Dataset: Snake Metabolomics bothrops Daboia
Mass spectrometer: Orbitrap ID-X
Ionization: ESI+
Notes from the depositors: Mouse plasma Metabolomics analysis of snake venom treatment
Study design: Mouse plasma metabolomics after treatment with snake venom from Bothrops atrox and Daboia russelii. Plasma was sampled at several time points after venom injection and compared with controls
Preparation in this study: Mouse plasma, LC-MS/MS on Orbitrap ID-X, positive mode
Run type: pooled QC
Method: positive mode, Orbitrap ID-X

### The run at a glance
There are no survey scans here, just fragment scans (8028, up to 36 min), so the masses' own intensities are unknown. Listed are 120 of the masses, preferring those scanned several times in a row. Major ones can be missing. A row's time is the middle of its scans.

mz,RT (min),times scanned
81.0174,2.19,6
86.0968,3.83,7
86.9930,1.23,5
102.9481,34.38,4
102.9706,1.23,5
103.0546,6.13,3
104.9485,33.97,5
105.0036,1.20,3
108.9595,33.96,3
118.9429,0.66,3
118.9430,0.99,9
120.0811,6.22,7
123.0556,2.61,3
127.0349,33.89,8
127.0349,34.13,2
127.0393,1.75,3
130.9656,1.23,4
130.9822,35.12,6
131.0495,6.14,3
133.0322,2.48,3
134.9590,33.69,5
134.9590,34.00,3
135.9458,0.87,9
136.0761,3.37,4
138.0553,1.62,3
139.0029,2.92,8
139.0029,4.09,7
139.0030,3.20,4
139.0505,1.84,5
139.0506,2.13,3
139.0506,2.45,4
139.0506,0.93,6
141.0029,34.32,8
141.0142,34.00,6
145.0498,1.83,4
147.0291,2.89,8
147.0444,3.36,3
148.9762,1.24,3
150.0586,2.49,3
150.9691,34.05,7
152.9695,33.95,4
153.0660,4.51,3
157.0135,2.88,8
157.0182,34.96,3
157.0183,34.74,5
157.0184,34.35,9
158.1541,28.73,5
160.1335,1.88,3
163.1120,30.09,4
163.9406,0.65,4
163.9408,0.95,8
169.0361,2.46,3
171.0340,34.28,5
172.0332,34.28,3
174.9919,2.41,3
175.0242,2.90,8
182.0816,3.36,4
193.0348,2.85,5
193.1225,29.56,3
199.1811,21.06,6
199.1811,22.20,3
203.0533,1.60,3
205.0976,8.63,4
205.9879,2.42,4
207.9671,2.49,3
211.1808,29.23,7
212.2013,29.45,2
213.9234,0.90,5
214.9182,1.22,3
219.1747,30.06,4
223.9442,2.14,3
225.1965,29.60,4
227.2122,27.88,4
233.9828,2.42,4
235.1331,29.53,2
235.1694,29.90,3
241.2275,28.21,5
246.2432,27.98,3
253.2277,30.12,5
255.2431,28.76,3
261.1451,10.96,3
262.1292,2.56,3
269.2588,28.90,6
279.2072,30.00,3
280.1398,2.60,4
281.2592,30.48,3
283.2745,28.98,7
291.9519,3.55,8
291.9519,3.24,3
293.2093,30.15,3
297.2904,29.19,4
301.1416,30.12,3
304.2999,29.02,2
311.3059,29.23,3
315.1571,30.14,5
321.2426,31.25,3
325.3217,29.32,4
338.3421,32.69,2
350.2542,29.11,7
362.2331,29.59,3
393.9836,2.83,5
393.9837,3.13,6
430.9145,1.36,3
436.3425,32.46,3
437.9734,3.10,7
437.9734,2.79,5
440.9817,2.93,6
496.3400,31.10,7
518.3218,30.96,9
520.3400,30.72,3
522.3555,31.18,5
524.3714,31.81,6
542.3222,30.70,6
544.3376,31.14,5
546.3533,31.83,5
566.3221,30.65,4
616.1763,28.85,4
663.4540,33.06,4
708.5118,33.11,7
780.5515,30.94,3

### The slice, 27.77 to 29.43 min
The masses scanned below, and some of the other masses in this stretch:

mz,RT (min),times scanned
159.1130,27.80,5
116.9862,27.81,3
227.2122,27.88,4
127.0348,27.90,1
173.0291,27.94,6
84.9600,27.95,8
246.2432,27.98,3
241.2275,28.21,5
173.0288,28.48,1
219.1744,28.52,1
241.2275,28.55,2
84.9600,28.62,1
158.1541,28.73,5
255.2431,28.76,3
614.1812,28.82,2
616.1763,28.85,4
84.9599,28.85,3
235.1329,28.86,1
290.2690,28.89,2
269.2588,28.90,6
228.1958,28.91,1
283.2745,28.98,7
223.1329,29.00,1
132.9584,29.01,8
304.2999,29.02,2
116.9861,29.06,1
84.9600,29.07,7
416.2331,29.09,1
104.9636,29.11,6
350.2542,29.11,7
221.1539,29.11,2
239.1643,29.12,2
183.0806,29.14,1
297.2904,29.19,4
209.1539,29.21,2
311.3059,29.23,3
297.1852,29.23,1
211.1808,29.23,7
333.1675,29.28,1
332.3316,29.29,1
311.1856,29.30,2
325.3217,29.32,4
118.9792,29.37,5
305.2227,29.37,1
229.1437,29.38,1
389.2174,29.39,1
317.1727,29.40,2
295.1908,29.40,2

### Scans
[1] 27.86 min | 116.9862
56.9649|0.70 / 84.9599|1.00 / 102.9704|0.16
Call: Reads as inorganic or metal-containing ion. Confidence 0.80.

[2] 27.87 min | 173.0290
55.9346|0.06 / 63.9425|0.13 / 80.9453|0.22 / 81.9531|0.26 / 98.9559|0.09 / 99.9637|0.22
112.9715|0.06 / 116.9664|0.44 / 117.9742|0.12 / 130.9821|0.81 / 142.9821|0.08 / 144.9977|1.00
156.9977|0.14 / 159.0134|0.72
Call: Reads as inorganic or metal-containing ion. Confidence 0.80.

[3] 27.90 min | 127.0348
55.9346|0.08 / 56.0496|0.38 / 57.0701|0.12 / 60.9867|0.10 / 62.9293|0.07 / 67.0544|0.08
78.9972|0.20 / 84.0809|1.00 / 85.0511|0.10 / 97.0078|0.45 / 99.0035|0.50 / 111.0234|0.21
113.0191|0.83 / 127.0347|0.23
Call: Neutral losses: C2H4 to 99.0035. Formula: undetermined. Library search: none.

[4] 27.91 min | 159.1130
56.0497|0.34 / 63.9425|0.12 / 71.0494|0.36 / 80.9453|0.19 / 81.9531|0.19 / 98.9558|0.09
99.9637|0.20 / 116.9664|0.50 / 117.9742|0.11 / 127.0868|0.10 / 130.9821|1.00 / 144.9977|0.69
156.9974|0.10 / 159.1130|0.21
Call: Best ion formula, uncertain: C7H15N2O2+. This spectrum alone may not be enough to confirm it. Some main peaks are unassigned, so the spectrum may be mixed.

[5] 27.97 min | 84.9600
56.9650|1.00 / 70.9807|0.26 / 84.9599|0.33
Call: Likely calcium adduct ion: CaCHO2+. Confidence 0.93.

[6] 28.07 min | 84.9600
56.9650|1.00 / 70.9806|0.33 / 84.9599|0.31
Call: Likely calcium adduct ion: CaCHO2+. Confidence 0.93.

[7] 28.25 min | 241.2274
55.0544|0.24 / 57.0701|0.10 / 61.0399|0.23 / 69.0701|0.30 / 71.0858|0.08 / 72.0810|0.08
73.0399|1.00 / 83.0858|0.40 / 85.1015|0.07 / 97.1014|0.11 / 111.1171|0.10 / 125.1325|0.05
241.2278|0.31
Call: Likely formula C14H28N2O ([M+H]+, ion C14H29N2O+). Confidence 0.88.
Candidates for C14H28N2O [M+H]+, with the chance of each: 4-undecylimidazolidin-2-one, CCCCCCCCCCCC1CNC(=O)N1 0.08; 5,5-dipentyl-1,3-diazinan-2-one, CCCCCC1(CCCCC)CNC(=O)NC1 0.07; 4,5,6-tri(propan-2-yl)-1,3-diazepan-2-one, CC(C)C1CNC(=O)NC(C(C)C)C1C(C)C 0.04; CCCCCC1(CCCCC)CCNC(=O)N1 (in silico) 0.03; not listed 0.78
Annotated peaks: 241.2278: C14H29N2O+ (precursor); 125.1325: C9H17+; 111.1171: C8H15+; 97.1014: C7H13+; 85.1015: C6H13+; 83.0858: C6H11+; 73.0399: C2H5N2O+; 72.0810: C4H10N+; 71.0858: C5H11+; 69.0701: C5H9+; 57.0701: C4H9+; 55.0544: C4H7+

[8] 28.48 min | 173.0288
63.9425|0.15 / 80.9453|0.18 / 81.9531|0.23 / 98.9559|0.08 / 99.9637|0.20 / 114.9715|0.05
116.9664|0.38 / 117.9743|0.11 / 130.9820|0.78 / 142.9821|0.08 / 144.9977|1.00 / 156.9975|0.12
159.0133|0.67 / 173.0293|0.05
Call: Reads as inorganic or metal-containing ion. Confidence 0.80.

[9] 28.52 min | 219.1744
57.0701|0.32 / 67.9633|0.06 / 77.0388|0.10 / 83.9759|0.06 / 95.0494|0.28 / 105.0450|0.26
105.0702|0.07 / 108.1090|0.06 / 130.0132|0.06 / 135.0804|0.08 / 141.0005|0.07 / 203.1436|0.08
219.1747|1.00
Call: Likely formula C15H22O ([M+H]+, ion C15H23O+). Confidence 0.88.
Candidates, with the chance of each: 3,5-Di-tert-butylbenzaldehyde, CC(C)(C)c1cc(C=O)cc(C(C)(C)C)c1 as [M+H]+ 0.16; 3,5-Di-tert-butyl-4-hydroxybenzyl alcohol, CC(C)(C)c1cc(CO)cc(C(C)(C)C)c1O as [M+H-H2O]+ 0.03; not listed 0.81
Annotated peaks: 219.1747: C15H23O+ (precursor); 203.1436: C14H19O+ (loss of CH4); 135.0804: C9H11O+ (loss of C6H12); 105.0702: C8H9+; 95.0494: C6H7O+; 77.0388: C6H5+; 57.0701: C4H9+

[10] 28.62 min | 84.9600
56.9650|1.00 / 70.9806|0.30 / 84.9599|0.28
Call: Likely calcium adduct ion: CaCHO2+. Confidence 0.93.

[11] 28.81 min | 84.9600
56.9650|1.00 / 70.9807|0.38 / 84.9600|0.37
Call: Likely calcium adduct ion: CaCHO2+. Confidence 0.93.

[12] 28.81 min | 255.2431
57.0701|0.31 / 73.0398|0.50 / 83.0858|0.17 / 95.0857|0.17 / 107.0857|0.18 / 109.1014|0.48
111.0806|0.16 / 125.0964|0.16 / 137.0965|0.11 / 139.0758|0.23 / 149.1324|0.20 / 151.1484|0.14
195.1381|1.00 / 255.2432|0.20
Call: The ion is C15H31N2O+. This scan alone may not settle the call. Confidence 0.91.
Annotated peaks: 255.2432: C15H31N2O+ (precursor); 151.1484: C11H19+; 137.0965: C9H13O+; 125.0964: C8H13O+; 111.0806: C7H11O+; 109.1014: C8H13+; 107.0857: C8H11+; 95.0857: C7H11+; 83.0858: C6H11+; 73.0398: C2H5N2O+; 57.0701: C4H9+

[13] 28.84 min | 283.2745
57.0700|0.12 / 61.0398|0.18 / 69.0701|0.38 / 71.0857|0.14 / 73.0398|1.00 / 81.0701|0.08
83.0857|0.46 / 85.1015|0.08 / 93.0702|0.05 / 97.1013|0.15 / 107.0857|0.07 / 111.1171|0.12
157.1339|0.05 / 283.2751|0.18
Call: Likely formula C17H34N2O ([M+H]+, ion C17H35N2O+). Confidence 0.83.
Candidates for C17H34N2O [M+H]+, with the chance of each: [(Z)-hexadec-7-enyl]urea, CCCCCCCCC=CCCCCCCNC(N)=O 0.31; not listed 0.69
Annotated peaks: 283.2751: C17H35N2O+ (precursor); 157.1339: C8H17N2O+; 111.1171: C8H15+; 107.0857: C8H11+; 97.1013: C7H13+; 93.0702: C7H9+; 85.1015: C6H13+; 83.0857: C6H11+; 81.0701: C6H9+; 73.0398: C2H5N2O+; 71.0857: C5H11+; 69.0701: C5H9+; 57.0700: C4H9+

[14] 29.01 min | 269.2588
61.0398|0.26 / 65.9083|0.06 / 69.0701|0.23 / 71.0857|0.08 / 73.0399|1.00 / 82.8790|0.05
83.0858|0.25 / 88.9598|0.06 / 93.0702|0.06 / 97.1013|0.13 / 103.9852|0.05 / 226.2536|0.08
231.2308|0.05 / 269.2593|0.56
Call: Likely formula C16H32N2O ([M+H]+, ion C16H33N2O+). Confidence 0.81.
Annotated peaks: 269.2593: C16H33N2O+ (precursor); 226.2536: C15H32N+ (loss of HNCO); 97.1013: C7H13+; 93.0702: C7H9+; 83.0858: C6H11+; 73.0399: C2H5N2O+; 71.0857: C5H11+; 69.0701: C5H9+

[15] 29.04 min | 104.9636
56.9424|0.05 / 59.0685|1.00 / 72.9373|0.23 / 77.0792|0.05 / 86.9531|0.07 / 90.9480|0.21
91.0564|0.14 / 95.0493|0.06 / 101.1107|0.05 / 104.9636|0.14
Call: Neutral losses: CH4O to 72.9373. Formula: undetermined. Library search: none.

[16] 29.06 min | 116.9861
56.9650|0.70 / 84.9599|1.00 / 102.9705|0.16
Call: Reads as inorganic or metal-containing ion. Confidence 0.80.

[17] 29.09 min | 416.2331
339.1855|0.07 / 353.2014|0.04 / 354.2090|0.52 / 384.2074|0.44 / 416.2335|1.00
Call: Neutral losses: CH4O to 384.2074. Formula candidates: C26H30N3O2+, score 0.27. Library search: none.

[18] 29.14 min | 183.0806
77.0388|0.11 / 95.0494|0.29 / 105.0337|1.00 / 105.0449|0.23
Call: Likely Benzophenone, O=C(c1ccccc1)c1ccccc1 (C13H10O, [M+H]+). Confidence 0.72. Class: Benzene and substituted derivatives.
Candidates for C13H10O [M+H]+, with the chance of each: Benzophenone, O=C(c1ccccc1)c1ccccc1 0.72; C=C1C=CC=C1C(=O)c1ccccc1 (in silico) 0.03; not listed 0.25
Annotated peaks: 105.0337: C7H5O+ benzoyl; 95.0494: C6H7O+ (loss of C7H4); 77.0388: C6H5+ phenyl

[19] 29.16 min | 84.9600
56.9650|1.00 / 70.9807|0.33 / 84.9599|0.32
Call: Likely calcium adduct ion: CaCHO2+. This scan alone may not settle the call. Confidence 0.92.

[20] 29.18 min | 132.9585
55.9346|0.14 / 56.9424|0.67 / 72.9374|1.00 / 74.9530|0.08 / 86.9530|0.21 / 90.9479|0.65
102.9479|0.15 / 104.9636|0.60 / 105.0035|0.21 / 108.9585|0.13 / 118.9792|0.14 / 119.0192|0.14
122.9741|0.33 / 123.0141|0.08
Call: Reads as inorganic or metal-containing ion. Confidence 0.80.

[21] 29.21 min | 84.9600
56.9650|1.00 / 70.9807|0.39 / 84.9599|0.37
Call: Likely calcium adduct ion: CaCHO2+. Confidence 0.93.

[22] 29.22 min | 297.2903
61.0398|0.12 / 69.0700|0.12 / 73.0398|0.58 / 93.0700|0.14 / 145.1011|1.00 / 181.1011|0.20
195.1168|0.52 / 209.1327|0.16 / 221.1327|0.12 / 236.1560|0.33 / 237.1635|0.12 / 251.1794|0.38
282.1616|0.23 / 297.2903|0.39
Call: Tentatively [(Z)-heptadec-8-enyl]urea, CCCCCCCCC=CCCCCCCCNC(N)=O or a related isomer (C18H36N2O, [M+H]+).

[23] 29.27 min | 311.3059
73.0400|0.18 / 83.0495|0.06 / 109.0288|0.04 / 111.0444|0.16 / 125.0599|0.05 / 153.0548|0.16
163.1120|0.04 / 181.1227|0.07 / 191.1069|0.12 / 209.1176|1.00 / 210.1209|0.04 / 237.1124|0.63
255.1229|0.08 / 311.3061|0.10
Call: The ion is C19H39N2O+. This scan alone may not settle the call. Some main peaks are unassigned, so the spectrum may be mixed.

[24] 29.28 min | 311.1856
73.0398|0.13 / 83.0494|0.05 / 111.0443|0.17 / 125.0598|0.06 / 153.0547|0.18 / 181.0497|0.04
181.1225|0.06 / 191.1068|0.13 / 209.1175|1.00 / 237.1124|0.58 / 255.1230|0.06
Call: Likely formula C17H26O5 ([M+H]+, ion C17H27O5+). Confidence 0.88.
Annotated peaks: 255.1230: C13H19O5+ (loss of C4H8); 237.1124: C13H17O4+ (loss of C4H10O); 209.1175: C12H17O3+; 191.1068: C12H15O2+; 181.1225: C11H17O2+; 181.0497: C9H9O4+; 153.0547: C8H9O3+; 125.0598: C7H9O2+; 111.0443: C6H7O2+; 83.0494: C5H7O+

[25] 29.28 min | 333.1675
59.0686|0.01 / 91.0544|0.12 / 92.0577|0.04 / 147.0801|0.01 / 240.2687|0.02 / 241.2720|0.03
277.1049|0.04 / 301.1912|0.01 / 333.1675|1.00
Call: Comes out with scan 24, and together they fit one molecule, C17H26O5, as [M+H]+ there and [M+Na]+ here. The ion is then C17H26NaO5+.
Annotated peaks: 333.1675: C17H26NaO5+ (precursor); 277.1049: C13H18NaO5+ (loss of C4H8); 147.0801: C10H11O+; 91.0544: C7H7+

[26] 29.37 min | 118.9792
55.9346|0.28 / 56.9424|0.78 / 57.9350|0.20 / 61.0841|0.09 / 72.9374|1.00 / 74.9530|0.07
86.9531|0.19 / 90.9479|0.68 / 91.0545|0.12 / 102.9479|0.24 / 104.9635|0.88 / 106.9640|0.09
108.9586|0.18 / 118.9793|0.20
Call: Reads as inorganic or metal-containing ion. Confidence 0.80.

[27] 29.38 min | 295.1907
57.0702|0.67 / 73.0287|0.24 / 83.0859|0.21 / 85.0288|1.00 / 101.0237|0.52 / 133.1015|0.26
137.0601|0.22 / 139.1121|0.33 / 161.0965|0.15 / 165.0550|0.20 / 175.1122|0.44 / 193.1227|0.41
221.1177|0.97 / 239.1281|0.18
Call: Likely formula C17H26O4 ([M+H]+, ion C17H27O4+). Confidence 0.87.
Annotated peaks: 239.1281: C13H19O4+ (loss of C4H8); 221.1177: C13H17O3+ (loss of C4H10O); 193.1227: C12H17O2+; 175.1122: C12H15O+; 165.0550: C9H9O3+; 161.0965: C11H13O+; 139.1121: C9H15O+; 137.0601: C8H9O2+; 133.1015: C10H13+; 101.0237: C4H5O3+; 85.0288: C4H5O2+; 83.0859: C6H11+; 73.0287: C3H5O2+; 57.0702: C4H9+

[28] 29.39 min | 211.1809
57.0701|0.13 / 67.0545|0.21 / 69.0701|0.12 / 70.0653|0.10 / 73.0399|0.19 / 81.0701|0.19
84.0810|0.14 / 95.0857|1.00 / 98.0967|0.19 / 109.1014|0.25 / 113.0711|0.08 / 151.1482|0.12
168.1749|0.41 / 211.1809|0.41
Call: Likely formula C12H22N2O ([M+H]+, ion C12H23N2O+). Confidence 0.81.
Annotated peaks: 211.1809: C12H23N2O+ (precursor); 168.1749: C11H22N+ (loss of HNCO); 151.1482: C11H19+ (loss of CH4N2O); 113.0711: C5H9N2O+ (loss of C7H14); 109.1014: C8H13+; 98.0967: C6H12N+; 95.0857: C7H11+; 84.0810: C5H10N+; 81.0701: C6H9+; 73.0399: C2H5N2O+; 70.0653: C4H8N+; 69.0701: C5H9+; 67.0545: C5H7+; 57.0701: C4H9+

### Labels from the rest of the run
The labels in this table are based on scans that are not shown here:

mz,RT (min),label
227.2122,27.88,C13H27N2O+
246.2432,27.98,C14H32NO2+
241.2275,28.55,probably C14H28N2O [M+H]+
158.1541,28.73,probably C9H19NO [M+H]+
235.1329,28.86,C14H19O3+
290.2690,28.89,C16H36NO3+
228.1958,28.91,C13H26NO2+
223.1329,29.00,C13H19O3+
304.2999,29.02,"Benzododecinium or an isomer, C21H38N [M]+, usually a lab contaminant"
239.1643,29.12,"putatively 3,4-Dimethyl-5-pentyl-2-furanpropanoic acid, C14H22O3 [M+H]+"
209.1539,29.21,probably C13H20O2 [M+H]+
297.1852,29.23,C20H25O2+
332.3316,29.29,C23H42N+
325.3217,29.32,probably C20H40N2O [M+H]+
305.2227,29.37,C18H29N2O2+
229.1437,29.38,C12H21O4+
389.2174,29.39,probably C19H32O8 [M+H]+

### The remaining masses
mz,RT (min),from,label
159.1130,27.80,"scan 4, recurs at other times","tentatively C7H15N2O2+ (the spectrum may be mixed) (perhaps background, or a peak's tail)"
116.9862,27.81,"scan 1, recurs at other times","probably an inorganic or metal-containing ion (perhaps background, or a peak's tail)"
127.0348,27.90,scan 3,unassigned
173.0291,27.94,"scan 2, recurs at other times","probably an inorganic or metal-containing ion (perhaps background, or a peak's tail)"
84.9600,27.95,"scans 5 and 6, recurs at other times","probably a calcium adduct ion (perhaps background, or a peak's tail)"
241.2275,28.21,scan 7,probably C14H28N2O [M+H]+
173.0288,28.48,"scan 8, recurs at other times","probably an inorganic or metal-containing ion (perhaps background, or a peak's tail)"
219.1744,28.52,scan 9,probably C15H22O [M+H]+
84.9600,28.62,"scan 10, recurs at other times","probably a calcium adduct ion (perhaps background, or a peak's tail)"
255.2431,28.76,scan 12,probably C15H31N2O+
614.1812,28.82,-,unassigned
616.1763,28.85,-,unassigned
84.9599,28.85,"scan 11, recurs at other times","probably a calcium adduct ion (perhaps background, or a peak's tail)"
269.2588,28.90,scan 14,probably C16H32N2O [M+H]+
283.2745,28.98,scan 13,probably C17H34N2O [M+H]+
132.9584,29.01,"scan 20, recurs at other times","probably an inorganic or metal-containing ion (perhaps background, or a peak's tail)"
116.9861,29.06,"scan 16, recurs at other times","probably an inorganic or metal-containing ion (perhaps background, or a peak's tail)"
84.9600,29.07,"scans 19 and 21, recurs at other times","probably a calcium adduct ion (perhaps background, or a peak's tail)"
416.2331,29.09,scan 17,unassigned
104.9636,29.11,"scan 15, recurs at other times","unassigned (perhaps background, or a peak's tail)"
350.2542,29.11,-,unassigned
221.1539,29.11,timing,"probably [M+H-H2O]+ of the molecule that gives 239.1643 (putatively 3,4-Dimethyl-5-pentyl-2-furanpropanoic acid)"
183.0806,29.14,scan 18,"likely Benzophenone, C13H10O [M+H]+, usually a lab contaminant"
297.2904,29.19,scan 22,"tentatively [(Z)-heptadec-8-enyl]urea or an isomer, C18H36N2O [M+H]+"
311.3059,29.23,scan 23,probably C19H39N2O+ (the spectrum may be mixed)
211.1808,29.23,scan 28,probably C12H22N2O [M+H]+
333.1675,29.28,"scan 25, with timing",probably [M+Na]+ of the molecule that gives 311.1856 (C17H26O5)
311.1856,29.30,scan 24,probably C17H26O5 [M+H]+
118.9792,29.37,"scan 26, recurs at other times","probably an inorganic or metal-containing ion (perhaps background, or a peak's tail)"
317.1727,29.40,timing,probably [M+Na]+ of the molecule that gives 295.1908 (C17H26O4)
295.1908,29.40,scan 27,probably C17H26O4 [M+H]+

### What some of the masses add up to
- At 29.12 min, 2 masses probably come from one molecule, putatively 3,4-Dimethyl-5-pentyl-2-furanpropanoic acid (C14H22O3): 239.1643 [M+H]+ and 221.1539 [M+H-H2O]+.
- At 29.30 min, 2 masses probably come from one molecule, C17H26O5: 311.1856 [M+H]+ and 333.1675 [M+Na]+.
- At 29.40 min, 2 masses probably come from one molecule, C17H26O4: 295.1908 [M+H]+ and 317.1727 [M+Na]+.